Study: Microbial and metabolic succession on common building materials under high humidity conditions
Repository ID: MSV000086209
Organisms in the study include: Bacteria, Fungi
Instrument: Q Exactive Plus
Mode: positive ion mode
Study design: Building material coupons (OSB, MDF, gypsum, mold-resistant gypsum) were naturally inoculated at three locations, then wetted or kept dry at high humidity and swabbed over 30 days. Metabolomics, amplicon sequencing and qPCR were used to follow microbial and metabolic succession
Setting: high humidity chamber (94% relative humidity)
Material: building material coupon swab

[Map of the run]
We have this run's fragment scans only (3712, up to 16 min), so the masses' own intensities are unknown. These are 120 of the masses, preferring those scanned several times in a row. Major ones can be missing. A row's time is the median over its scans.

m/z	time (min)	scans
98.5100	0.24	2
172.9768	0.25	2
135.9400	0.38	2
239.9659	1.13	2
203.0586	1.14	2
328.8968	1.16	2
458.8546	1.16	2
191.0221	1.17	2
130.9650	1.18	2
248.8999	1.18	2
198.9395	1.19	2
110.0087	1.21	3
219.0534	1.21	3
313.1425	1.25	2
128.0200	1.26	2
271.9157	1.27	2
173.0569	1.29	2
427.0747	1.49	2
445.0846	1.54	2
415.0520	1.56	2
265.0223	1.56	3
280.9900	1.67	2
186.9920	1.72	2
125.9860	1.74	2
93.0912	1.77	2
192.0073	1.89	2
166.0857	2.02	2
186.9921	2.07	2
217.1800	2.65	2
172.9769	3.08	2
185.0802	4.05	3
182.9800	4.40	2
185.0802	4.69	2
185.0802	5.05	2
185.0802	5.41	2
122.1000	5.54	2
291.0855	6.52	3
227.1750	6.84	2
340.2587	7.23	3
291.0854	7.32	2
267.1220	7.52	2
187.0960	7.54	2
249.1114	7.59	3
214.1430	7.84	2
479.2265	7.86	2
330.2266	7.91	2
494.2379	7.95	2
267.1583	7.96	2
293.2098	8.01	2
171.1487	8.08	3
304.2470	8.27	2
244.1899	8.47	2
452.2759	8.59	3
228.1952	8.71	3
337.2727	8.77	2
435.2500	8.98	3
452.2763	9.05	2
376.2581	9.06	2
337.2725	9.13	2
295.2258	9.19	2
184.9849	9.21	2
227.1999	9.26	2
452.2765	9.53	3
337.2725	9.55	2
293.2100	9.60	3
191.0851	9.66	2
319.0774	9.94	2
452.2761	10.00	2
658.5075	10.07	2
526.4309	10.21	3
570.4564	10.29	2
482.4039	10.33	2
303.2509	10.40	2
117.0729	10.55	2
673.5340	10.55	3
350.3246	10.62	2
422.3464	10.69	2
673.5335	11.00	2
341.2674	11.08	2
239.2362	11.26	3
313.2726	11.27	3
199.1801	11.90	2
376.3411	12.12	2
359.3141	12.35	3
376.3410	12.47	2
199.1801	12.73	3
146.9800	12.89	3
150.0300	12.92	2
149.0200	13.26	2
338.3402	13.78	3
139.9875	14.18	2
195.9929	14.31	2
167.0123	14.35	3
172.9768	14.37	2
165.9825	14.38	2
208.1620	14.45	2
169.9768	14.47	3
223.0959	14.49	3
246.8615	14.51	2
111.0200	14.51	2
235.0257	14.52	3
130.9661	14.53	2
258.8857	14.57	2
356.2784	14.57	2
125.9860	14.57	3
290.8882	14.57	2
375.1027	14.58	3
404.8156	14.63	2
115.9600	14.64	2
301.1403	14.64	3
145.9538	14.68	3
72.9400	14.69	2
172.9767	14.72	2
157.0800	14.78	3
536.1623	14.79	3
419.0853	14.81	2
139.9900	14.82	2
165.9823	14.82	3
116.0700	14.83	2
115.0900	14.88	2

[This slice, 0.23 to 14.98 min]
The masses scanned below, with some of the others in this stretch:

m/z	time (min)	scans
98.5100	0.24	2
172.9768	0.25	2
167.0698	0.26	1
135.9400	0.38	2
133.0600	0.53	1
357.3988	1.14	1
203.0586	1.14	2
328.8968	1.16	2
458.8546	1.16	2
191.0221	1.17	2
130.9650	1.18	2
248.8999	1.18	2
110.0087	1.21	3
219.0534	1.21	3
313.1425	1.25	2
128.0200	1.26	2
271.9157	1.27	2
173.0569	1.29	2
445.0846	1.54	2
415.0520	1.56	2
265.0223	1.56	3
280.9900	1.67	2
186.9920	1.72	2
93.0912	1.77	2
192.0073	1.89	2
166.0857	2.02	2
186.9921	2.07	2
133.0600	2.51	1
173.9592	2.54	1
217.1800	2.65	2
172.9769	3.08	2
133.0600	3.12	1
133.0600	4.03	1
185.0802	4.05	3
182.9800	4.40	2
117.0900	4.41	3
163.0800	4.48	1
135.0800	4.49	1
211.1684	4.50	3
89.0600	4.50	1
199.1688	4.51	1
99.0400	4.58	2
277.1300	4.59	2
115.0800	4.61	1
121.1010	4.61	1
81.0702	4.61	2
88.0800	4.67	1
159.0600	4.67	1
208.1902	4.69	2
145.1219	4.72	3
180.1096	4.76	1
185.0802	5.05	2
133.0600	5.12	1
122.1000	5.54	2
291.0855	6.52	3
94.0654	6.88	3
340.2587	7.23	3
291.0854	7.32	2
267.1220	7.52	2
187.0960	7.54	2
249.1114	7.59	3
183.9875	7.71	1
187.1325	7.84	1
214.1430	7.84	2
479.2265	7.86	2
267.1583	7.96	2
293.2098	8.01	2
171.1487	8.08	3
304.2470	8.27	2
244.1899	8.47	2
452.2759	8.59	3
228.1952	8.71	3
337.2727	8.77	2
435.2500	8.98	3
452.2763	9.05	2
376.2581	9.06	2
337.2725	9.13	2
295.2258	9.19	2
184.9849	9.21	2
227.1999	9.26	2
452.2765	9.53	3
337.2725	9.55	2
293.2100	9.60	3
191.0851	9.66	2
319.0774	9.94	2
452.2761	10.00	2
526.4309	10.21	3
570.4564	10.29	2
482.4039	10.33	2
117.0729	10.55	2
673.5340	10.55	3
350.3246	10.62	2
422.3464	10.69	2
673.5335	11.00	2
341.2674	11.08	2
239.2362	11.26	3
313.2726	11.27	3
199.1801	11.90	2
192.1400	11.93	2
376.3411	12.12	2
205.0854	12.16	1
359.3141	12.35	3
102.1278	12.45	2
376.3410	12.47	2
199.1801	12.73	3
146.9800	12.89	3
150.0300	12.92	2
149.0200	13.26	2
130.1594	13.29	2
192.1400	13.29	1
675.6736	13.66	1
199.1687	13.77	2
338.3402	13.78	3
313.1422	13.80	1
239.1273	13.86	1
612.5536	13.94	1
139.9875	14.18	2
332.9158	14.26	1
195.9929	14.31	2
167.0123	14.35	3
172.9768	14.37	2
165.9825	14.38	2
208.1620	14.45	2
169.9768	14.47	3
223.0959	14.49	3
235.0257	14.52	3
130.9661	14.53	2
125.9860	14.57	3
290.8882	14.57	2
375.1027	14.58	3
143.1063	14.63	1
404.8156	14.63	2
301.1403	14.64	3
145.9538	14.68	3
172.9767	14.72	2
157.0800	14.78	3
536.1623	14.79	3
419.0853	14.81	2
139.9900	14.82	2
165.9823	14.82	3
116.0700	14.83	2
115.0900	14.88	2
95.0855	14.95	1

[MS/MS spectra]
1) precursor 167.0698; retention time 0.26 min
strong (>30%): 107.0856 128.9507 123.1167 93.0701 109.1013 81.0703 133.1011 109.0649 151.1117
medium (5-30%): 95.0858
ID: C9H11O3+; most likely C9H10O3 as [M+H]+. No structure assigned.
Peak formulas, by exact mass: 81.0703: C6H9+ loss of C3H2O3; 93.0701: C7H9+ loss of C2H2O3; 95.0858: C7H11+ loss of C2O3; 109.0649: C7H9O+ loss of C2H2O2

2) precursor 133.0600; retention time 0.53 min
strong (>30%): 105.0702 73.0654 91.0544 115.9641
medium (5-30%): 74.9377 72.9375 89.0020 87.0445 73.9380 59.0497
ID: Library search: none. No confident formula. Small ions: 87.0445 C4H7O2+, 59.0497 C3H7O+.

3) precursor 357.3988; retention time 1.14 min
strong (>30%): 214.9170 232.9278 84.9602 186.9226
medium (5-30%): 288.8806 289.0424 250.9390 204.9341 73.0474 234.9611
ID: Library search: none. No confident formula.

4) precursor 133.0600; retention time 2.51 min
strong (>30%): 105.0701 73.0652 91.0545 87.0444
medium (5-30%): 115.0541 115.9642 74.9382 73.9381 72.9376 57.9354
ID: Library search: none. No confident formula. Small ions: 87.0444 C4H7O2+.

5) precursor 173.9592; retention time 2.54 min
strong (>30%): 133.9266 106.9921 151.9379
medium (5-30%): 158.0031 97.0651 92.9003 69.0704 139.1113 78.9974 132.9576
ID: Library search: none. No confident formula.

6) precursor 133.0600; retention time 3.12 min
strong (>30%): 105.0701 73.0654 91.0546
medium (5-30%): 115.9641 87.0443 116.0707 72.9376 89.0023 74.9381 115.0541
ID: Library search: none. No confident formula. Small ions: 87.0443 C4H7O2+.

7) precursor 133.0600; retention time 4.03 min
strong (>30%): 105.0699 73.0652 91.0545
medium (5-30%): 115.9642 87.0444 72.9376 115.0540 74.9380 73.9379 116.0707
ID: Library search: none. No confident formula. Small ions: 87.0444 C4H7O2+.

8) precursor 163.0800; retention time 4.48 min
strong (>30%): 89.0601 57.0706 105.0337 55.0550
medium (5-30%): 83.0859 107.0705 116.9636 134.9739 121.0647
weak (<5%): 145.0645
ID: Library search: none. No confident formula. Small ions: 89.0601 C4H9O2+, 83.0859 C6H11+, 57.0706 C4H9+, 55.0550 C4H7+.

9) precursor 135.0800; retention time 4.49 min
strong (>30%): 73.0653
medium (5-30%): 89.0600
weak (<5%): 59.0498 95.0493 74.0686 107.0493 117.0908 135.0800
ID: Composition C9H11O+; not identified further.

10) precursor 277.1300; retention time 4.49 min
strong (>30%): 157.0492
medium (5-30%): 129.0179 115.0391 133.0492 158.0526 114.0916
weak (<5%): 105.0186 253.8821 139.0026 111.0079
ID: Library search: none. No confident formula. Small ions: 115.0391 C5H7O3+, 114.0916 C6H12NO+.

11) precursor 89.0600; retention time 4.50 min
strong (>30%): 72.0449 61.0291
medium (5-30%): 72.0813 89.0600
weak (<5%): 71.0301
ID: Composition C4H9O2+; not identified further. A better scan would help confirm this. Much of the strong signal is not assigned to this ion.

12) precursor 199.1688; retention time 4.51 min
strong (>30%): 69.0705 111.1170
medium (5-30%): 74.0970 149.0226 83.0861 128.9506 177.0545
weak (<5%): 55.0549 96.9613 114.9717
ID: C12H23O2+; most likely C12H22O2 as [M+H]+. No structure assigned.
Peak formulas, by exact mass: 55.0549: C4H7+; 69.0705: C5H9+; 83.0861: C6H11+; 111.1170: C8H15+ loss of C4H8O2

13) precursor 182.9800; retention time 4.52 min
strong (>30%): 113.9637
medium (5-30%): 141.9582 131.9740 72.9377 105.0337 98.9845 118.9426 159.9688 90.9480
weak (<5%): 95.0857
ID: Reads as inorganic or metal-containing ion.

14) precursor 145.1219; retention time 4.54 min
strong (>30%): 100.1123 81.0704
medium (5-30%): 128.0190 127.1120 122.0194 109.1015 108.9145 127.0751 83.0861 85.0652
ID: C8H17O2+; most likely C8H16O2 as [M+H]+. No structure assigned. Much of the strong signal is not assigned to this ion.

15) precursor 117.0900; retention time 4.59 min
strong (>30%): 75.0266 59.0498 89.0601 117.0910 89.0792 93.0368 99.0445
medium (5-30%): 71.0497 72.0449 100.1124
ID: Composition C6H13O2+; not identified further. Much of the strong signal is not assigned to this ion.

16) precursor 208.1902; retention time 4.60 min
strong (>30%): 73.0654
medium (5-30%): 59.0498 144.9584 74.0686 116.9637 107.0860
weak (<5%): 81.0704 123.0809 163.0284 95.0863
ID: C10H26NO3+; most likely C10H22O3 as [M+NH4]+. No structure assigned. A better scan would help confirm this.
Peak formulas, by exact mass: 59.0498: C3H7O+; 73.0654: C4H9O+; 81.0704: C6H9+; 95.0863: C7H11+; 107.0860: C8H11+

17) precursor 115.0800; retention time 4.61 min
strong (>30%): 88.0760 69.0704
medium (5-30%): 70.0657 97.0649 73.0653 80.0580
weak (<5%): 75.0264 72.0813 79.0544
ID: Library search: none. No confident formula.

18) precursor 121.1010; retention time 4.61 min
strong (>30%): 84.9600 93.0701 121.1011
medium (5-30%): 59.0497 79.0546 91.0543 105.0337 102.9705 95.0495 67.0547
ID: Composition C9H13+; not identified further. May be an in-source fragment.

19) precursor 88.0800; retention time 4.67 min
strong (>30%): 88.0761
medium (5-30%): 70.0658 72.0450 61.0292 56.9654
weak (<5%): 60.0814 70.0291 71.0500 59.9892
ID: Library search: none. No confident formula.

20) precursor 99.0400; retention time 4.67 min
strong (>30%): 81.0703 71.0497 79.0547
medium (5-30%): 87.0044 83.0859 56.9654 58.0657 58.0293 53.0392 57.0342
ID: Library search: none. No confident formula.

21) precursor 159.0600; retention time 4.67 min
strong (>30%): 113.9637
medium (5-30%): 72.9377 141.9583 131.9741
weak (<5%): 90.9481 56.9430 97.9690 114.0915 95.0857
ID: Reads as inorganic or metal-containing ion.

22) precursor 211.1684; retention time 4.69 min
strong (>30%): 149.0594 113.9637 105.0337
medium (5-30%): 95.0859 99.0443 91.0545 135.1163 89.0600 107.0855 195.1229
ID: C13H23O2+; most likely C13H22O2 as [M+H]+. No structure assigned. Much of the strong signal is not assigned to this ion.

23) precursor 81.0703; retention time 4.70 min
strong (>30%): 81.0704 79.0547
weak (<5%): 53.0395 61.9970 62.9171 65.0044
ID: Tentative composition C6H9+.

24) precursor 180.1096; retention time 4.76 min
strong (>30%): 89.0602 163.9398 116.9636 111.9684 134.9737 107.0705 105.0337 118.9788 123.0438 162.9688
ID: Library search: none. No confident formula. Small ions: 107.0705 C4H11O3+.

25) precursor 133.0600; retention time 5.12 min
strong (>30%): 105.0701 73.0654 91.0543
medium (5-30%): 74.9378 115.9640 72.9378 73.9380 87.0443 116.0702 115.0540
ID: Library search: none. No confident formula. Small ions: 87.0443 C4H7O2+.

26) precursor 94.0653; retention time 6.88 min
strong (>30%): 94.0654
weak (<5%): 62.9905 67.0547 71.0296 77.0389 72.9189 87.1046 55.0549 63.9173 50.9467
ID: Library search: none. No confident formula. Mass differences fit NH3 to 77.0389, HCN to 67.0547. Small ions: 77.0389 C6H5+, 67.0547 C5H7+, 55.0549 C4H7+.

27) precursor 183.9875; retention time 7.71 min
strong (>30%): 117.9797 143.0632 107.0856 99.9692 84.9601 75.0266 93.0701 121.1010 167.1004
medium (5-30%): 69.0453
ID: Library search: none. No confident formula.

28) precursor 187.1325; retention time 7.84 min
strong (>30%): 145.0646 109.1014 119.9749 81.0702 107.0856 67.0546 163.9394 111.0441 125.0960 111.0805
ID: Composition C10H19O3+; not identified further.
Structure candidates for C10H18O3 [M+H]+, most likely first: Epomediol, CC1(C)OC2(C)C(O)CC1CC2O 7%; not listed 93%
Peak formulas, by exact mass: 67.0546: C5H7+; 81.0702: C6H9+; 107.0856: C8H11+; 109.1014: C8H13+ loss of C2H6O3; 111.0805: C7H11O+ loss of C3H8O2; 125.0960: C8H13O+ loss of C2H6O2

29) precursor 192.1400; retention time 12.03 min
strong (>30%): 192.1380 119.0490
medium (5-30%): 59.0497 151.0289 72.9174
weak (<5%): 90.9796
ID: Composition C12H18NO+; not identified further.
Peak formulas, by exact mass: 59.0497: C3H7O+; 119.0490: C8H7O+ loss of C4H11N; 192.1380: precursor

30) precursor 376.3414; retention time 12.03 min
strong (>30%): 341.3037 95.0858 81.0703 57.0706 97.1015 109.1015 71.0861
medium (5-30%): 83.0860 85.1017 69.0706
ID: [M+NH4]+ of C21H42O4. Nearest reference: MG 18:0; the fit is partial.
Peak formulas, by exact mass: 71.0861: C5H11+; 81.0703: C6H9+; 83.0860: C6H11+; 85.1017: C6H13+; 95.0858: C7H11+; 97.1015: C7H13+; 109.1015: C8H13+; 341.3037: C21H41O3+ loss of H2O + NH3

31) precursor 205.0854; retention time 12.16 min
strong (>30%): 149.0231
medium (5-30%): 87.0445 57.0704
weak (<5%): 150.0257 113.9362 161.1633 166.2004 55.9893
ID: Composition C12H13O3+; not identified further.
Peak formulas, by exact mass: 57.0704: C4H9+; 87.0445: C4H7O2+; 149.0231: C8H5O3+ loss of C4H8

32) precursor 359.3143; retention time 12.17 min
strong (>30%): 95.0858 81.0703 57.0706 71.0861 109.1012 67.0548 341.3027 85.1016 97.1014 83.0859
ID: [M+H]+ of MG 18:0, C21H42O4; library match, given at the level the spectrum supports. (monoacylglycerol).
Peak formulas, by exact mass: 57.0706: C4H9+; 67.0548: C5H7+; 71.0861: C5H11+; 81.0703: C6H9+; 83.0859: C6H11+; 85.1016: C6H13+; 95.0858: C7H11+; 97.1014: C7H13+; 109.1012: C8H13+; 341.3027: C21H41O3+ loss of H2O

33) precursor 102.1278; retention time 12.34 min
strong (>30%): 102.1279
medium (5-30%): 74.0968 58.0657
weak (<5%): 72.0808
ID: C6H16N+; most likely C6H15N as [M+H]+. No structure assigned. Likely class: Organonitrogen compounds.
Structure candidates for C6H15N [M+H]+, most likely first: Triethylamine, CCN(CC)CC 59%; not listed 41%
Peak formulas, by exact mass: 58.0657: C3H8N+ loss of C3H8; 72.0808: C4H10N+ loss of C2H6; 74.0968: C4H12N+ loss of C2H4; 102.1279: precursor

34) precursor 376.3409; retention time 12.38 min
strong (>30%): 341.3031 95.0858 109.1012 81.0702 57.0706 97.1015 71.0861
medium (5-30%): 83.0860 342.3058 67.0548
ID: Level 3: C21H42O4 | [M+NH4]+ | MG 18:0 or isomer.
Peak formulas, by exact mass: 71.0861: C5H11+; 81.0702: C6H9+; 83.0860: C6H11+; 95.0858: C7H11+; 97.1015: C7H13+; 109.1012: C8H13+; 341.3031: C21H41O3+ loss of H2O + NH3

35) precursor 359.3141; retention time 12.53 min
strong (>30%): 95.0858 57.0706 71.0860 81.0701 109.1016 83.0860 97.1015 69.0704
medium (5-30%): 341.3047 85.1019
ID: C21H42O4, seen as [M+H]+: MG 18:0. (monoacylglycerol).
Peak formulas, by exact mass: 57.0706: C4H9+; 69.0704: C5H9+; 71.0860: C5H11+; 81.0701: C6H9+; 83.0860: C6H11+; 85.1019: C6H13+; 95.0858: C7H11+; 97.1015: C7H13+; 109.1016: C8H13+; 341.3047: C21H41O3+ loss of H2O

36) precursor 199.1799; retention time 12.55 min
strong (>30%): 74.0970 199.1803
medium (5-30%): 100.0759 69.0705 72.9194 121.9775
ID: C11H23N2O+; most likely C11H22N2O as [M+H]+. No structure assigned.
Structure candidates for C11H22N2O [M+H]+, most likely first: 3-cyclohexyl-1,1-diethylurea, CCN(CC)C(=O)NC1CCCCC1 43%; not listed 57%
Peak formulas, by exact mass: 69.0705: C5H9+; 74.0970: C4H12N+; 100.0759: C5H10NO+ loss of C6H13N; 199.1803: precursor

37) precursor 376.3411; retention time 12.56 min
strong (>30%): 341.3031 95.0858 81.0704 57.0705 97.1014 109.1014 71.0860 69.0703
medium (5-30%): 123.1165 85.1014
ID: Level 3: C21H42O4 | [M+NH4]+ | MG 18:0 or isomer. The spectrum gives chain length, not branching or attachment site. Compound class: monoacylglycerol.
Peak formulas, by exact mass: 71.0860: C5H11+; 81.0704: C6H9+; 85.1014: C6H13+; 95.0858: C7H11+; 97.1014: C7H13+; 109.1014: C8H13+; 123.1165: C9H15+; 341.3031: C21H41O3+ loss of H2O + NH3

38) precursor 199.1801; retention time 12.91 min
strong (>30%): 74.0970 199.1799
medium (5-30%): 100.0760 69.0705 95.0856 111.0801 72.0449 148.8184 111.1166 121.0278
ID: C11H23N2O+; most likely C11H22N2O as [M+H]+. No structure assigned. Likely class: Organic carbonic acids and derivatives.
Structure candidates for C11H22N2O [M+H]+, most likely first: 3-cyclohexyl-1,1-diethylurea, CCN(CC)C(=O)NC1CCCCC1 20%; not listed 80%
Peak formulas, by exact mass: 69.0705: C5H9+; 72.0449: C3H6NO+; 74.0970: C4H12N+; 95.0856: C7H11+; 100.0760: C5H10NO+ loss of C6H13N; 111.0801: C7H11O+ loss of C4H12N2; 111.1166: C8H15+ loss of C3H8N2O; 199.1799: precursor

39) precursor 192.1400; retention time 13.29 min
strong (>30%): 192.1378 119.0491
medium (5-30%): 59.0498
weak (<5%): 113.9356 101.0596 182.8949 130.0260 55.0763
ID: Composition C12H18NO+; not identified further.
Peak formulas, by exact mass: 59.0498: C3H7O+; 119.0491: C8H7O+ loss of C4H11N; 192.1378: precursor

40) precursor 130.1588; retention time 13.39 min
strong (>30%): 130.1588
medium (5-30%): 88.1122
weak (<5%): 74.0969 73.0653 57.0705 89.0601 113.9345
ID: Composition C8H20N+; not identified further. Likely class: Organonitrogen compounds.
Peak formulas, by exact mass: 57.0705: C4H9+ loss of C4H11N; 74.0969: C4H12N+ loss of C4H8; 88.1122: C5H14N+ loss of C3H6; 130.1588: precursor

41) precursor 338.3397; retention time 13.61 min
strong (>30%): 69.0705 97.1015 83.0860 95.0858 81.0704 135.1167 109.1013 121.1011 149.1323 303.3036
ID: Composition C22H44NO+; not identified further. Likely class: Fatty Acyls. May be an in-source fragment.
Peak formulas, by exact mass: 69.0705: C5H9+; 81.0704: C6H9+; 83.0860: C6H11+; 95.0858: C7H11+; 97.1015: C7H13+; 109.1013: C8H13+; 121.1011: C9H13+; 135.1167: C10H15+; 149.1323: C11H17+; 303.3036: C22H39+ loss of H2O + NH3

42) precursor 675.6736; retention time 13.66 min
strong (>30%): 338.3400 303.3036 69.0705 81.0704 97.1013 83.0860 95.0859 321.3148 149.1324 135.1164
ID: Composition C44H87N2O2+; not identified further.
Peak formulas, by exact mass: 69.0705: C5H9+; 81.0704: C6H9+; 83.0860: C6H11+; 95.0859: C7H11+; 97.1013: C7H13+; 135.1164: C10H15+; 149.1324: C11H17+; 303.3036: C22H39+; 321.3148: C22H41O+; 338.3400: C22H44NO+

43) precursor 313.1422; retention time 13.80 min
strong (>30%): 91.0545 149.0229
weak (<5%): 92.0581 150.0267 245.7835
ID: Benzyl butyl phthalate, CCCCOC(=O)c1ccccc1C(=O)OCc1ccccc1 or a close isomer (C19H20O4, [M+H]+). Likely class: Benzene and substituted derivatives.
Structure candidates for C19H20O4 [M+H]+, most likely first: Benzyl butyl phthalate, CCCCOC(=O)c1ccccc1C(=O)OCc1ccccc1 48%; not listed 52%
Peak formulas, by exact mass: 91.0545: C7H7+; 149.0229: C8H5O3+

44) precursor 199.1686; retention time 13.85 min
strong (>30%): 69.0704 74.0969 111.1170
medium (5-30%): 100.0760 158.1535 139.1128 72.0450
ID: C12H23O2+; most likely C12H22O2 as [M+H]+. No structure assigned.
Peak formulas, by exact mass: 69.0704: C5H9+; 111.1170: C8H15+ loss of C4H8O2

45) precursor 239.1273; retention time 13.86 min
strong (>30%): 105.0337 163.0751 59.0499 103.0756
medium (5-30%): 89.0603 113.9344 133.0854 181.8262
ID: C13H19O4+; most likely C13H18O4 as [M+H]+. No structure assigned.
Structure candidates for C13H18O4 [M+H]+, most likely first: 2-[2-(2-methoxyethoxy)ethoxy]-1-phenylethanone, COCCOCCOCC(=O)c1ccccc1 14%; 1-(2-hydroxypropoxy)propan-2-yl benzoate, CC(O)COCC(C)OC(=O)c1ccccc1 9%; not listed 77%
Peak formulas, by exact mass: 59.0499: C3H7O+; 89.0603: C4H9O2+; 103.0756: C5H11O2+; 105.0337: C7H5O+; 133.0854: C6H13O3+; 163.0751: C10H11O2+ loss of C3H8O2

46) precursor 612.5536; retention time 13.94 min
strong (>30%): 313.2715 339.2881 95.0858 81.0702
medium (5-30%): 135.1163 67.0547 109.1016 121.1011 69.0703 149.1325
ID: Composition C37H74NO5+; not identified further. Likely class: Glycerolipids.
Peak formulas, by exact mass: 67.0547: C5H7+; 69.0703: C5H9+; 81.0702: C6H9+; 95.0858: C7H11+; 109.1016: C8H13+; 121.1011: C9H13+; 135.1163: C10H15+; 149.1325: C11H17+; 339.2881: C21H39O3+

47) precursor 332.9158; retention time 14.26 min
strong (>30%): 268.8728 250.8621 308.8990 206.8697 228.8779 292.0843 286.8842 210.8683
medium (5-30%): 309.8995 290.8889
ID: Reads as inorganic or metal-containing ion.

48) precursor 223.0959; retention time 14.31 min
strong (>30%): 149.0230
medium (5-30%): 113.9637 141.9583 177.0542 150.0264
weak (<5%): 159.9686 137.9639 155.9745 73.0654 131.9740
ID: Best structure, with high confidence: Diethyl phthalate, CCOC(=O)c1ccccc1C(=O)OCC (C12H14O4, [M+H]+). Likely class: Benzene and substituted derivatives.
Structure candidates for C12H14O4 [M+H]+, most likely first: Diethyl phthalate, CCOC(=O)c1ccccc1C(=O)OCC 95%; not listed 5%
Peak formulas, by exact mass: 149.0230: C8H5O3+ loss of C4H10O; 177.0542: C10H9O3+ loss of C2H6O

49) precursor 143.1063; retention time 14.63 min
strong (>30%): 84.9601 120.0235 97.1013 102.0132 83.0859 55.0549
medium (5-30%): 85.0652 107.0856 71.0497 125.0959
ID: C8H15O2+; most likely C8H14O2 as [M+H]+. No structure assigned.
Peak formulas, by exact mass: 55.0549: C4H7+ loss of C4H8O2; 71.0497: C4H7O+ loss of C4H8O; 83.0859: C6H11+ loss of C2H4O2; 85.0652: C5H9O+ loss of C3H6O; 97.1013: C7H13+ loss of CH2O2; 107.0856: C8H11+ loss of 2 H2O; 125.0959: C8H13O+ loss of H2O

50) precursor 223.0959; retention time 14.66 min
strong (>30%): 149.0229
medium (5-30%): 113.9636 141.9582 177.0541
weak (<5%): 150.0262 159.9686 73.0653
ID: Best structure, with high confidence: Diethyl phthalate, CCOC(=O)c1ccccc1C(=O)OCC (C12H14O4, [M+H]+). Likely class: Benzene and substituted derivatives.
Structure candidates for C12H14O4 [M+H]+, most likely first: Diethyl phthalate, CCOC(=O)c1ccccc1C(=O)OCC 95%; not listed 5%
Peak formulas, by exact mass: 149.0229: C8H5O3+ loss of C4H10O; 177.0541: C10H9O3+ loss of C2H6O

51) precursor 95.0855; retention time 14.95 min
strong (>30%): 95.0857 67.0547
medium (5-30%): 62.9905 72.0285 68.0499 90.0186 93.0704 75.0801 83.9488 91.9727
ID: Composition C7H11+; not identified further. A better scan would help confirm this.
Structure candidates for C7H12O [M+H-H2O]+, most likely first: 2E,4Z-Heptadien-1-ol, CCC=CC=CCO 12%; not listed 88%
Peak formulas, by exact mass: 67.0547: C5H7+ loss of C2H4; 95.0857: precursor

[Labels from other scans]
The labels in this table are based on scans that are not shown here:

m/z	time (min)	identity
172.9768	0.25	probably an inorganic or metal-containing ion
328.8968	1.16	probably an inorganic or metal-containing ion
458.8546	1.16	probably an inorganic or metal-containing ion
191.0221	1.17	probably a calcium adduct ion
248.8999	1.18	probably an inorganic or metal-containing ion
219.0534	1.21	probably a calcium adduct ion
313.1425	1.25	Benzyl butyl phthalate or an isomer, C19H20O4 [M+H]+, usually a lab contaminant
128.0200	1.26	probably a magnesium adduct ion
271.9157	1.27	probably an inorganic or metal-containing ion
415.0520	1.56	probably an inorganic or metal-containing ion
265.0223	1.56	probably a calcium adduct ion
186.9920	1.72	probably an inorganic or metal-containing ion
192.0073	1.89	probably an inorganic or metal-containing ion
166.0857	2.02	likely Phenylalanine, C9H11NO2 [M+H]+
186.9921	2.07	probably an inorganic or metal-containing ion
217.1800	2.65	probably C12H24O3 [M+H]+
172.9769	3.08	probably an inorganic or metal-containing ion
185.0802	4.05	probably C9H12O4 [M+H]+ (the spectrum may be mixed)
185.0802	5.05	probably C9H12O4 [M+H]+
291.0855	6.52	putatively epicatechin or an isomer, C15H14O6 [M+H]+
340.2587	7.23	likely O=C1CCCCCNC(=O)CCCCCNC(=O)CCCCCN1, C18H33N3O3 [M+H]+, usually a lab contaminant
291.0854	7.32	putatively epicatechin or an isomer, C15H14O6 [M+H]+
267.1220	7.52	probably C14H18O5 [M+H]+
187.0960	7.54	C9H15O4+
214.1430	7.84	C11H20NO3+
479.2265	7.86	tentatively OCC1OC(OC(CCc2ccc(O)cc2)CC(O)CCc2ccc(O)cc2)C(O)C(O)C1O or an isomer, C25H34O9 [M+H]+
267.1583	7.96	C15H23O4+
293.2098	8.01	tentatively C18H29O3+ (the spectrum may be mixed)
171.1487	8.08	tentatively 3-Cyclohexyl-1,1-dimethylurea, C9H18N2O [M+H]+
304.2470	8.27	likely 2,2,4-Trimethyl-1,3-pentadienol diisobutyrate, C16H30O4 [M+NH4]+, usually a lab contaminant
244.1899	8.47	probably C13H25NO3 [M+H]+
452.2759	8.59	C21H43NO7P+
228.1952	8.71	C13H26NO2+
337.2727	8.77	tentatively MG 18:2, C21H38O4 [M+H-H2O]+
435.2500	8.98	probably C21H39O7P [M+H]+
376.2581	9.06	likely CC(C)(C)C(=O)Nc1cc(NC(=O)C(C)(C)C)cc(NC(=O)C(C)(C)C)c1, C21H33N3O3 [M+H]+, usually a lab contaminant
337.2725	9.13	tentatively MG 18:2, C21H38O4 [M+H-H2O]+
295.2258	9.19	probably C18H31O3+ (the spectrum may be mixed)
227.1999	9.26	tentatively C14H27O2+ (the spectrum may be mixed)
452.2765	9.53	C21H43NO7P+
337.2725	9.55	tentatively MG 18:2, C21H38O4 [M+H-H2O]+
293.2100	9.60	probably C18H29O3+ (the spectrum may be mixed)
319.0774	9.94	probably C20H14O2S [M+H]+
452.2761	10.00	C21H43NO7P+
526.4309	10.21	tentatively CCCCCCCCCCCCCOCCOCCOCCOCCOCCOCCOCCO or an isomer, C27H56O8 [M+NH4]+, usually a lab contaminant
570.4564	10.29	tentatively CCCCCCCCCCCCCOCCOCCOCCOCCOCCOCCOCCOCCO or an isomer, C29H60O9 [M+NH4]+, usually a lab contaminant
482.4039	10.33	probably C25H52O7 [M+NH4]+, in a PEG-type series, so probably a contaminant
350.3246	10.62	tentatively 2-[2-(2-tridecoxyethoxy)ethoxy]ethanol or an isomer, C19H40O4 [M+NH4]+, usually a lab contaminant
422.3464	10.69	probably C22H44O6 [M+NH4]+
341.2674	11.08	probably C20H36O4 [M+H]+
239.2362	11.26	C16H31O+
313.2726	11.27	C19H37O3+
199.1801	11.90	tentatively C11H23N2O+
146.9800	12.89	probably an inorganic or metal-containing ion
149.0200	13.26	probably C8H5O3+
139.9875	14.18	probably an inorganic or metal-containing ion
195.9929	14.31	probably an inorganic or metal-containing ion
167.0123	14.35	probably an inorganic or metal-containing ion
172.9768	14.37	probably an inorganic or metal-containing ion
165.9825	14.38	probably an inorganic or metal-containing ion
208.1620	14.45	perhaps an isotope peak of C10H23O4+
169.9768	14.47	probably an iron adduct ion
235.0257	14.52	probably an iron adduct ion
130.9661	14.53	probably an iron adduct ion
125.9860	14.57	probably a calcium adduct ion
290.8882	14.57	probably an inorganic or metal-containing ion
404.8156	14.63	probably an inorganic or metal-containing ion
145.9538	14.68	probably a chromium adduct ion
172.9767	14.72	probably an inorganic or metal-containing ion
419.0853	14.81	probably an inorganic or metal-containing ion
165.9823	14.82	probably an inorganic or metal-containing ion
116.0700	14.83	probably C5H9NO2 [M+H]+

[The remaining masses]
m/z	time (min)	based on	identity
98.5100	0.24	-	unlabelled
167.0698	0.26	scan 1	probably C9H10O3 [M+H]+
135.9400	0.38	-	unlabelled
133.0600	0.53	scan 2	unlabelled
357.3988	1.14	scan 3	unlabelled
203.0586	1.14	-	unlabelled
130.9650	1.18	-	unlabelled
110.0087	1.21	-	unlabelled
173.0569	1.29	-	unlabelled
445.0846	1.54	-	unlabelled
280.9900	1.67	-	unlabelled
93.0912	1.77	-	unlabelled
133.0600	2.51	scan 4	unlabelled
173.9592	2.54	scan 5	unlabelled
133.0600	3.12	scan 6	unlabelled
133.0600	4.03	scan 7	unlabelled
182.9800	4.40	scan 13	probably an inorganic or metal-containing ion
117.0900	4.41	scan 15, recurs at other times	probably C6H13O2+ (the spectrum may be mixed) (perhaps background, or a peak's tail)
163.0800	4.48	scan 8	unlabelled
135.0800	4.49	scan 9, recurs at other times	probably C9H11O+ (perhaps background, or a peak's tail)
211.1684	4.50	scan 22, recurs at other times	probably C13H22O2 [M+H]+ (the spectrum may be mixed) (perhaps background, or a peak's tail)
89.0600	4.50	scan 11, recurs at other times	probably C4H9O2+ (the spectrum may be mixed) (perhaps background, or a peak's tail)
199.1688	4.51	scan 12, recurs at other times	probably C12H22O2 [M+H]+ (perhaps background, or a peak's tail)
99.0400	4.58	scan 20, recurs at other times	unlabelled (perhaps background, or a peak's tail)
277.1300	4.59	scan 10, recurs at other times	unlabelled (perhaps background, or a peak's tail)
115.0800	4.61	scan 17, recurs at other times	unlabelled (perhaps background, or a peak's tail)
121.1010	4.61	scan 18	probably C9H13+
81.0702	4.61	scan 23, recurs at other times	tentatively C6H9+ (perhaps background, or a peak's tail)
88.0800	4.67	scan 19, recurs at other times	unlabelled (perhaps background, or a peak's tail)
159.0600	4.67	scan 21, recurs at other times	probably an inorganic or metal-containing ion (perhaps background, or a peak's tail)
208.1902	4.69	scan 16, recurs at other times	probably C10H22O3 [M+NH4]+ (perhaps background, or a peak's tail)
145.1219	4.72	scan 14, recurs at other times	probably C8H16O2 [M+H]+ (the spectrum may be mixed) (perhaps background, or a peak's tail)
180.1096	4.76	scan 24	unlabelled
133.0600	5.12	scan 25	unlabelled
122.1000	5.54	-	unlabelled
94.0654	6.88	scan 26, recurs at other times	unlabelled (perhaps background, or a peak's tail)
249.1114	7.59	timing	probably [M+H-H2O]+ of the molecule that gives 267.1220 (C14H18O5)
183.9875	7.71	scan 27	unlabelled
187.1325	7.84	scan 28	C10H19O3+
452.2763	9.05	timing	probably [M+NH4]+ of the molecule that gives 435.2500 (C21H39O7P)
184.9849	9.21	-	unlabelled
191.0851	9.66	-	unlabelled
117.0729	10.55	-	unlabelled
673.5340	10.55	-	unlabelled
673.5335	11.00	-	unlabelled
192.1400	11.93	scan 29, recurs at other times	C12H18NO+ (perhaps background, or a peak's tail)
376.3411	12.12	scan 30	tentatively MG 18:0 or an isomer, C21H42O4 [M+NH4]+
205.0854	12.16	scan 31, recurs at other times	C12H13O3+ (perhaps background, or a peak's tail)
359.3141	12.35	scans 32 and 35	putatively MG 18:0, C21H42O4 [M+H]+
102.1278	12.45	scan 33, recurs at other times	probably C6H15N [M+H]+ (perhaps background, or a peak's tail)
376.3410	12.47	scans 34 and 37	tentatively MG 18:0 or an isomer, C21H42O4 [M+NH4]+
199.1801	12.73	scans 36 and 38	probably C11H22N2O [M+H]+
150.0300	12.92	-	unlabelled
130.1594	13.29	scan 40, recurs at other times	C8H20N+ (perhaps background, or a peak's tail)
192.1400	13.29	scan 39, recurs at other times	C12H18NO+ (perhaps background, or a peak's tail)
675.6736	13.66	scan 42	C44H87N2O2+
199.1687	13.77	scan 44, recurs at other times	probably C12H22O2 [M+H]+ (perhaps background, or a peak's tail)
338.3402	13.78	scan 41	C22H44NO+
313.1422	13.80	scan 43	Benzyl butyl phthalate or an isomer, C19H20O4 [M+H]+, usually a lab contaminant
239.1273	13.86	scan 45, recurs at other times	probably C13H18O4 [M+H]+ (perhaps background, or a peak's tail)
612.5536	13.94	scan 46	C37H74NO5+
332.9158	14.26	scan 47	probably an inorganic or metal-containing ion
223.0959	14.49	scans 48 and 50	Diethyl phthalate, C12H14O4 [M+H]+, usually a lab contaminant
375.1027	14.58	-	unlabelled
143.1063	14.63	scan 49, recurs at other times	probably C8H14O2 [M+H]+ (perhaps background, or a peak's tail)
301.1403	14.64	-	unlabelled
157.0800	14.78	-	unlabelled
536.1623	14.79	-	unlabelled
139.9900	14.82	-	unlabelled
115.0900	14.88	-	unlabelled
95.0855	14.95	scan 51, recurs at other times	probably C7H11+ (perhaps background, or a peak's tail)

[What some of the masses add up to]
- At 7.52 min, 2 masses probably come from one molecule, C14H18O5: 267.1220 [M+H]+ and 249.1114 [M+H-H2O]+.
- At 8.98 min, 2 masses probably come from one molecule, C21H39O7P: 435.2500 [M+H]+ and 452.2763 [M+NH4]+.